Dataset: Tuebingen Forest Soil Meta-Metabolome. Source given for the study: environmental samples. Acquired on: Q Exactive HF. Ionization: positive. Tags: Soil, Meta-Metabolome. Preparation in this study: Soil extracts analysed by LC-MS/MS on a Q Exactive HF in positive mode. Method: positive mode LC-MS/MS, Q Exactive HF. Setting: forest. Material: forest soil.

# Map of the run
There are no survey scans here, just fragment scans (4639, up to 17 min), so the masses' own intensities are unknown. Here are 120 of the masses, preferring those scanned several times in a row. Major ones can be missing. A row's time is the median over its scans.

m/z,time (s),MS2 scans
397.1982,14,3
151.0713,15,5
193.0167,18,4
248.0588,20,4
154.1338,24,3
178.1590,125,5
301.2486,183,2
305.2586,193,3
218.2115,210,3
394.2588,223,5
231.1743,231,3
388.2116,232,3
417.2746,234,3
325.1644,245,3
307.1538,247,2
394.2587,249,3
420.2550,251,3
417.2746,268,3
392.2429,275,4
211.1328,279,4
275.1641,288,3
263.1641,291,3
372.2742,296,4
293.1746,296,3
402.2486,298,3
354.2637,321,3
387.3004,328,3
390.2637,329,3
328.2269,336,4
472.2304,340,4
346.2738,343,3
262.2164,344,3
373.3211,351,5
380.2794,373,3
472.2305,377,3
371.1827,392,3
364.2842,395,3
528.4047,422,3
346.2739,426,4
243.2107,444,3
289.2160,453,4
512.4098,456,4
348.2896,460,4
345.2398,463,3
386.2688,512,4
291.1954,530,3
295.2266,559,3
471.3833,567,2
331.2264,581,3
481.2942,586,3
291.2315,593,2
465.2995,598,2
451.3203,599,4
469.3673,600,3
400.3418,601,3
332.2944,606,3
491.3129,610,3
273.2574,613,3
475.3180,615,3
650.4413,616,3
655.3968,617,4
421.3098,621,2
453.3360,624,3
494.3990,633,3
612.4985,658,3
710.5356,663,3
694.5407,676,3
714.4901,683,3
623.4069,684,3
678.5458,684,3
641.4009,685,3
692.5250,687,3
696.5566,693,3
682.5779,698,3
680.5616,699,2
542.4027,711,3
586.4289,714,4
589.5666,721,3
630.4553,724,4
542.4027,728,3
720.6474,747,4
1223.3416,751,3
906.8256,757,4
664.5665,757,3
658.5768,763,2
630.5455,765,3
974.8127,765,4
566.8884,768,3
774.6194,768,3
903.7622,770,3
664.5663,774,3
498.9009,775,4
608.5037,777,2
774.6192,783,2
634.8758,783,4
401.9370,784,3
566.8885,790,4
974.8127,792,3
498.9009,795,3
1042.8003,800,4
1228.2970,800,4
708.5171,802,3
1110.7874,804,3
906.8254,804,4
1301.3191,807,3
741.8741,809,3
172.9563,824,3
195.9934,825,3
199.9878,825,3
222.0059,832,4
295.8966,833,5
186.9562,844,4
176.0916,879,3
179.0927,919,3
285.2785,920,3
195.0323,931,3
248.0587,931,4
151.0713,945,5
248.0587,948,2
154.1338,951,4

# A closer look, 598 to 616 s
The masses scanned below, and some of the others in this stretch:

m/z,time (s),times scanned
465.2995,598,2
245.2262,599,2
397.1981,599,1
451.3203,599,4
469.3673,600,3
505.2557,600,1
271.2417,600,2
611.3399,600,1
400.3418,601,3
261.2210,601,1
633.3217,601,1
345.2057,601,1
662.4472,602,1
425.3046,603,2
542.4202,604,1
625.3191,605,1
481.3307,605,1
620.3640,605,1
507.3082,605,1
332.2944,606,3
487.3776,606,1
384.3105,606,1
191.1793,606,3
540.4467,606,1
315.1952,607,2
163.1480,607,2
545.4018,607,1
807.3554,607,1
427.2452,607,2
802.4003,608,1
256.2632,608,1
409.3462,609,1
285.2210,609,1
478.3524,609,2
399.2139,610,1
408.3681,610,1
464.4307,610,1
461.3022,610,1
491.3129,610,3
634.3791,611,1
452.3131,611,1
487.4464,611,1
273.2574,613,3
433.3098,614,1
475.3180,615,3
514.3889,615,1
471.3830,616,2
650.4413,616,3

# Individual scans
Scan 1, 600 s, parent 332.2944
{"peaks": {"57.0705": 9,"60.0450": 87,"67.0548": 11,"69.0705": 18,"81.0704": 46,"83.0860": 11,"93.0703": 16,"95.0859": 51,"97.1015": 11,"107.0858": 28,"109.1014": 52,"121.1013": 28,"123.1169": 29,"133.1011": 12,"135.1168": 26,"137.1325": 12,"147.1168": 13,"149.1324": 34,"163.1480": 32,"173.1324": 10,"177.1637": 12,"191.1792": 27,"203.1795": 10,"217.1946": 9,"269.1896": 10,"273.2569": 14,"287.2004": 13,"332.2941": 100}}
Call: Ion formula C22H38NO+; adduct and structure open.

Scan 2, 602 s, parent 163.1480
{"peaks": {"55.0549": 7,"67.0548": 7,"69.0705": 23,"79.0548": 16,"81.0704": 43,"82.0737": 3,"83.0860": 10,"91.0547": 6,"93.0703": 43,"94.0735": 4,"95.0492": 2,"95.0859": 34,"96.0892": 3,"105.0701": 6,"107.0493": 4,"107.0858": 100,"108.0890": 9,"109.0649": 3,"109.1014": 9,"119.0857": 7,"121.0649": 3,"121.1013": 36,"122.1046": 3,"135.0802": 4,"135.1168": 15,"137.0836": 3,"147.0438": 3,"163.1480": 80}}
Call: Ion formula C12H19+; adduct and structure open.

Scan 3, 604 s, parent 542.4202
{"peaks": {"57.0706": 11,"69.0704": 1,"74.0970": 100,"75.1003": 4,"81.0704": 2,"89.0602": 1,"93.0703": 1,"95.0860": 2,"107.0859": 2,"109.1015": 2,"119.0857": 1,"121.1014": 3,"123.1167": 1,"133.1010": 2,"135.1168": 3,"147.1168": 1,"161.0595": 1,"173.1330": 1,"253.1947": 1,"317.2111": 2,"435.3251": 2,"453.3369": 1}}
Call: Ion formula C34H56NO4+; adduct and structure open.

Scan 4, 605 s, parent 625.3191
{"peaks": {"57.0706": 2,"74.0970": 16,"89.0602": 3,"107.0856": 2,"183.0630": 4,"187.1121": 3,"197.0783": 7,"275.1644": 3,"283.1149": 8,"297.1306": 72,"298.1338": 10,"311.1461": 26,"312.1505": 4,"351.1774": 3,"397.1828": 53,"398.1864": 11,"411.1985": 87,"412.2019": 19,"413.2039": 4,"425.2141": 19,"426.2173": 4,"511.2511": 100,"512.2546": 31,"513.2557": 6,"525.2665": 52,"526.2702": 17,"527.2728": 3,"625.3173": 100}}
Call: Likely formula C30H50O12 ([M+Na]+, ion C30H50NaO12+). This ion alone may not settle the call.

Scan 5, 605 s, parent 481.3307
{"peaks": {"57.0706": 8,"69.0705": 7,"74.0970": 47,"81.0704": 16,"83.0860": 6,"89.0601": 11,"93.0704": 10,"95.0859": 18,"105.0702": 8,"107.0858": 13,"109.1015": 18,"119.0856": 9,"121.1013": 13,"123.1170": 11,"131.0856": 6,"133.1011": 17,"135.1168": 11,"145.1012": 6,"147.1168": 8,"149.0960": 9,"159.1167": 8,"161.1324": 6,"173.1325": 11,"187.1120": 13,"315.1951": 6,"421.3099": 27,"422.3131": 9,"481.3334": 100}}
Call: Losses from the precursor: C2H4O2 to 421.3099. Tentative composition C31H45O4+. This ion alone may not settle the call.

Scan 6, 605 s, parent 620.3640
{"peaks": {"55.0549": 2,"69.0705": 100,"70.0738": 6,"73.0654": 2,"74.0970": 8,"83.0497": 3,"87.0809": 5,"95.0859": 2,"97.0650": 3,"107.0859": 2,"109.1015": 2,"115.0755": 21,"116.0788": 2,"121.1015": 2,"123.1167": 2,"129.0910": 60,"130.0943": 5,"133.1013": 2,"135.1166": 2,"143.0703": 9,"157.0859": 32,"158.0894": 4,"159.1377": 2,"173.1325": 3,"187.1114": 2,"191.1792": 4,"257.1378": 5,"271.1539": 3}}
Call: Comes out with scan 4, and together they fit one molecule, C30H50O12, as [M+Na]+ there and [M+NH4]+ here. That would make the ion C30H54NO12+.
Ranked candidates for C30H50O12 [M+NH4]+: 0.12 CCC(C)C(OC(=O)C(OC(C)=O)C(C)C)C(=O)OC(C(=O)OC(C(=O)OC(C(=O)O)C(C)C)C(C)CC)C(C)CC (in silico); 0.88 none of these

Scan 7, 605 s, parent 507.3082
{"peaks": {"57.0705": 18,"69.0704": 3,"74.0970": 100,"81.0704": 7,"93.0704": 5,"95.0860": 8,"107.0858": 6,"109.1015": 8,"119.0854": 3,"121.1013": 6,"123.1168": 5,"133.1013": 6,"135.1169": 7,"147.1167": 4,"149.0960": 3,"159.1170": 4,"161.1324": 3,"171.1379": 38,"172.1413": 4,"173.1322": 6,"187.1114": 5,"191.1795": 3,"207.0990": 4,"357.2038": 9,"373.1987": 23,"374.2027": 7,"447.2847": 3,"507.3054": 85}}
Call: Low-mass fragments fit 171.1379 C10H19O2+, 109.1015 C8H13+, 95.0860 C7H11+, 81.0704 C6H9+, 74.0970 C4H12N+.

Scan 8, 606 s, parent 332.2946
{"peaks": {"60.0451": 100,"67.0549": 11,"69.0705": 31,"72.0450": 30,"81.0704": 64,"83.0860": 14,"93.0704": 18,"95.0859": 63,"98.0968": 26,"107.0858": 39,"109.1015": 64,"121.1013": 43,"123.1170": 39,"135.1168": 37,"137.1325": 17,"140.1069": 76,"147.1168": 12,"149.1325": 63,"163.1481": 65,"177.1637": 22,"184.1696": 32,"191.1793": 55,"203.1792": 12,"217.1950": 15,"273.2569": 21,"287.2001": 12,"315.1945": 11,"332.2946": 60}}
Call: Ion formula C22H38NO+; adduct and structure open.

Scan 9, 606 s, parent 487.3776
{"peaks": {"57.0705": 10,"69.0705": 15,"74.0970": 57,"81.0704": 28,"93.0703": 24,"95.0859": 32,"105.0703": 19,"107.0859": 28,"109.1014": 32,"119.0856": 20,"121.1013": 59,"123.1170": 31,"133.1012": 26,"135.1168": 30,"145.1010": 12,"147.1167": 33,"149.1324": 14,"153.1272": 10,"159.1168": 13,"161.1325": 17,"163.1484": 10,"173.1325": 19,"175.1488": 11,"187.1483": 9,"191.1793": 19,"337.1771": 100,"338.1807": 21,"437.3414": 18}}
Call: Ion formula C31H51O4+; adduct and structure open.

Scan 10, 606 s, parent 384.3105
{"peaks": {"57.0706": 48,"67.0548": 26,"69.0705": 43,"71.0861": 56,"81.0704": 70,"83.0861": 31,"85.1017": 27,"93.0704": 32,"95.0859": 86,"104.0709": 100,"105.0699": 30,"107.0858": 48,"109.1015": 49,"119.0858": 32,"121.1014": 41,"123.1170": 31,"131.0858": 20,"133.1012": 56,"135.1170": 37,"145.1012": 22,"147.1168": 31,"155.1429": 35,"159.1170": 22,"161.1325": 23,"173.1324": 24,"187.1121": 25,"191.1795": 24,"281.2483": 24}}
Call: Ion formula C22H42NO4+; adduct and structure open.

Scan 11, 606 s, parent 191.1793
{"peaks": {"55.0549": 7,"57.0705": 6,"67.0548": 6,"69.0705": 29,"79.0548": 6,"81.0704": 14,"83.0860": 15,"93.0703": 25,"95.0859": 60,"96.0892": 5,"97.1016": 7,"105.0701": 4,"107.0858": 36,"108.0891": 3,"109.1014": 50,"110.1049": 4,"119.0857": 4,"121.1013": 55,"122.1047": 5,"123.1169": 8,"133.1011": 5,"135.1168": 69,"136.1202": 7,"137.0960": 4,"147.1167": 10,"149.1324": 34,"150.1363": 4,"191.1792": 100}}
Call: Ion formula C14H23+; adduct and structure open.

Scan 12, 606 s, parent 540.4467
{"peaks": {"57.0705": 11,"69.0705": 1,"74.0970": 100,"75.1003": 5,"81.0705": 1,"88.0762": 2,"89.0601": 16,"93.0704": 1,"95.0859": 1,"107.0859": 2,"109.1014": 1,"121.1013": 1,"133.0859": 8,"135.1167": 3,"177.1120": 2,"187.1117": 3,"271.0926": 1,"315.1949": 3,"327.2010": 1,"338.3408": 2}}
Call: Ion formula C28H62NO8+; adduct and structure open. Class: Organooxygen compounds. A better scan would help confirm this.

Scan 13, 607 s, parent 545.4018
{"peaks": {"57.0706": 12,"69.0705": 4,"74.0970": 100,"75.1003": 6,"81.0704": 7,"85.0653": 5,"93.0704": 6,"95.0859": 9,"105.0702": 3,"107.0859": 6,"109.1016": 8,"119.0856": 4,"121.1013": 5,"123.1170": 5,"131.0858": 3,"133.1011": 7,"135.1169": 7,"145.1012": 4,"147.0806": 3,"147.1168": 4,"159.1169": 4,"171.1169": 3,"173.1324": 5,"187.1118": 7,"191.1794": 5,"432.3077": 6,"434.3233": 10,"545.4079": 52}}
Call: Tentative composition C33H54NO5+. What was isolated is the M+1 isotope of that ion.

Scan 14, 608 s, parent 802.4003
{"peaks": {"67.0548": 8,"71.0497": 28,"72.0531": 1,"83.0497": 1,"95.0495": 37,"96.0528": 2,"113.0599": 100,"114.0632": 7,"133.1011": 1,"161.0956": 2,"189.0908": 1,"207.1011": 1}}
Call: Low-mass fragments fit 113.0599 C6H9O2+, 95.0495 C6H7O+, 71.0497 C4H7O+.

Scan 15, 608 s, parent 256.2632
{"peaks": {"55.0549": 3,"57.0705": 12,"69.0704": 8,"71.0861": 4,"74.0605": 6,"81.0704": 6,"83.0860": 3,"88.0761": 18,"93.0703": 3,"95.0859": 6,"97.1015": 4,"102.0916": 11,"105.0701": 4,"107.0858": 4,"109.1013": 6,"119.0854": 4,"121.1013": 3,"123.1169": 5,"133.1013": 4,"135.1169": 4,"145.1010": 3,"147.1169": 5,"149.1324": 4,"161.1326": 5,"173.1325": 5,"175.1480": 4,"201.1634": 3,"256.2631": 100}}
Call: Likely Palmitamide, CCCCCCCCCCCCCCCC(N)=O or a close isomer (C16H33NO, [M+H]+).
Ranked candidates for C16H33NO [M+H]+: 0.46 Palmitamide, CCCCCCCCCCCCCCCC(N)=O; 0.54 none of these

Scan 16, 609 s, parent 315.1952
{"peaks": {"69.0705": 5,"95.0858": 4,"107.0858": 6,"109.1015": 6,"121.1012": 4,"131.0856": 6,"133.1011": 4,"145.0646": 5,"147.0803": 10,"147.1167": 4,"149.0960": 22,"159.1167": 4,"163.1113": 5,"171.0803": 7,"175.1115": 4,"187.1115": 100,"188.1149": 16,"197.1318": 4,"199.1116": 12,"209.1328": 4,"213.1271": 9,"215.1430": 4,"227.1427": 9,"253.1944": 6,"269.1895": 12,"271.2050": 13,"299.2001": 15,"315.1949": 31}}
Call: [M+H]+ of C20H26O3. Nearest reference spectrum 1,4a-dimethyl-9-oxo-7-propan-2-yl-3,4,10,10a-tetrahydro-2H-phenanthrene-1-carboxylic acid, CC(C)c1ccc2c(c1)C(=O)CC1C(C)(C(=O)O)CCCC21C; the fit is partial, so an isomer is as likely.

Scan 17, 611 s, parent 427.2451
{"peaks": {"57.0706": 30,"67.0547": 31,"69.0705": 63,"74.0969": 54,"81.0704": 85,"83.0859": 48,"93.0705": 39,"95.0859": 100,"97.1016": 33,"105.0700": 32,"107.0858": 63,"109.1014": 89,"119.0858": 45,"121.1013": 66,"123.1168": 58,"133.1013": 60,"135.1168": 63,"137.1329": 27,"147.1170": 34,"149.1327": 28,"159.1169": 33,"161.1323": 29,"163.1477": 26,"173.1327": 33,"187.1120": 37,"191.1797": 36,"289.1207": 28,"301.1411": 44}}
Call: Likely formula C24H36O5 ([M+Na]+, ion C24H36NaO5+). Class: Benzene and substituted derivatives. A better scan would help confirm this.
Ranked candidates for C24H36O5 [M+Na]+: 0.07 CCCCC(CC)COC(=O)c1ccccc1C(=O)OCC(CC)CCC(C)=O (in silico); 0.04 2-O-octanoyl 1-O-octyl benzene-1,2-dicarboxylate, CCCCCCCCOC(=O)c1ccccc1C(=O)OC(=O)CCCCCCC; 0.89 none of these

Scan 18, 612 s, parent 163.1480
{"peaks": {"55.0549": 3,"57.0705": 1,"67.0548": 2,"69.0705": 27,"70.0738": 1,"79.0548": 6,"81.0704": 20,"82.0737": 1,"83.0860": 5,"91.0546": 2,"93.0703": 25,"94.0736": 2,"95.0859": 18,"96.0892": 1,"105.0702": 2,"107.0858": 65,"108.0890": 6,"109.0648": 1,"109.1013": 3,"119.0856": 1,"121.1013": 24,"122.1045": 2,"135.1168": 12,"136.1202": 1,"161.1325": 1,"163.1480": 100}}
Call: Ion formula C12H19+; adduct and structure open.

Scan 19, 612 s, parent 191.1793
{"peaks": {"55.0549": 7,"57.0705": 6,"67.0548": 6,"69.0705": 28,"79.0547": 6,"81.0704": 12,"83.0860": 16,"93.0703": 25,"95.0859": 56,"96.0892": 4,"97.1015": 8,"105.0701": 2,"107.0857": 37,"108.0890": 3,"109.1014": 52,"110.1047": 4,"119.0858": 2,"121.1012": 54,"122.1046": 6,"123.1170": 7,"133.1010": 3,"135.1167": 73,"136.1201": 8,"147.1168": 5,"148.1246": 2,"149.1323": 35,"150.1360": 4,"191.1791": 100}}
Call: Ion formula C14H23+; adduct and structure open.

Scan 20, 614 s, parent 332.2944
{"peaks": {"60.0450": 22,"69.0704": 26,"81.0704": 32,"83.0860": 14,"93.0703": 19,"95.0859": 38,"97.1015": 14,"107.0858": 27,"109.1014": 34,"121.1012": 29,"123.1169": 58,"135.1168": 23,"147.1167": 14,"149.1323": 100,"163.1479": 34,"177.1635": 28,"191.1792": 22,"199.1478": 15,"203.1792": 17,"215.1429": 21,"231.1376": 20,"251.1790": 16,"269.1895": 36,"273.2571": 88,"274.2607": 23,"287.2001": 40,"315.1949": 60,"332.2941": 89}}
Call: Ion formula C22H38NO+; adduct and structure open.

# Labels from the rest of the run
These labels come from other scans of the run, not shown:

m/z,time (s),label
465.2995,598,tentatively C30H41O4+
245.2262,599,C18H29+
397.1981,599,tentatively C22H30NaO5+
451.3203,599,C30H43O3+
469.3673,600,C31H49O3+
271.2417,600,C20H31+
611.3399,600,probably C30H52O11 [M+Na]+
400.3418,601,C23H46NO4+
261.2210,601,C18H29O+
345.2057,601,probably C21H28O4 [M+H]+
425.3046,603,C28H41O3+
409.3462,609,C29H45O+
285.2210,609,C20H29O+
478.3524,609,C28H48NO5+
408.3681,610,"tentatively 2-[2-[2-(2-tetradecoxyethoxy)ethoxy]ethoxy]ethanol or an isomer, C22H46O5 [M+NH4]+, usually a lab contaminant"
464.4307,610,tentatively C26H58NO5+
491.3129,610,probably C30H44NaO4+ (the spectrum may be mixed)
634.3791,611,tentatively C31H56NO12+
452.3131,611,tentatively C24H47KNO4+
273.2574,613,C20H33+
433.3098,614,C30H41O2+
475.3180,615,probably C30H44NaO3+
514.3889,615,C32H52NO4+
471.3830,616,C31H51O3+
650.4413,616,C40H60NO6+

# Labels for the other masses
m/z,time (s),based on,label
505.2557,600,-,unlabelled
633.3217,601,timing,probably [M+2Na-H]+ of the molecule that gives 611.3399 (C30H52O11)
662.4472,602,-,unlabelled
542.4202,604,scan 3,C34H56NO4+
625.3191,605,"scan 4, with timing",probably [M+Na]+ of the molecule that gives 620.3640 (C30H50O12)
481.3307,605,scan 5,tentatively C31H45O4+
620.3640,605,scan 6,probably C30H50O12 [M+NH4]+
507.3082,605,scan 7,unlabelled
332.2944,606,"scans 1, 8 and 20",C22H38NO+
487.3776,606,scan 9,C31H51O4+
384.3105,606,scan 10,C22H42NO4+
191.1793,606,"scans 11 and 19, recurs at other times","C14H23+ (perhaps background, or a peak's tail)"
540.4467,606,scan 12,probably C28H62NO8+
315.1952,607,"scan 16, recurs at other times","tentatively 1,4a-dimethyl-9-oxo-7-propan-2-yl-3,4,10,10a-tetrahydro-2H-phenanthrene-1-carboxylic acid or an isomer, C20H26O3 [M+H]+ (perhaps background, or a peak's tail)"
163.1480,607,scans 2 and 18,C12H19+
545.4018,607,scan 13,perhaps an isotope peak of C33H54NO5+
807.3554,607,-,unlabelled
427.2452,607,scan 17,probably C24H36O5 [M+Na]+
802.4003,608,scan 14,unlabelled
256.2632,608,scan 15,"likely Palmitamide or an isomer, C16H33NO [M+H]+, usually a lab contaminant"
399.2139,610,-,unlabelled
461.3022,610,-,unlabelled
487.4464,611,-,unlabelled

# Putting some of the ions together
- At 600 s, 2 masses probably come from one molecule, C30H52O11: 611.3399 [M+Na]+ and 633.3217 [M+2Na-H]+.
- At 605 s, 2 masses probably come from one molecule, C30H50O12: 620.3640 [M+NH4]+ and 625.3191 [M+Na]+.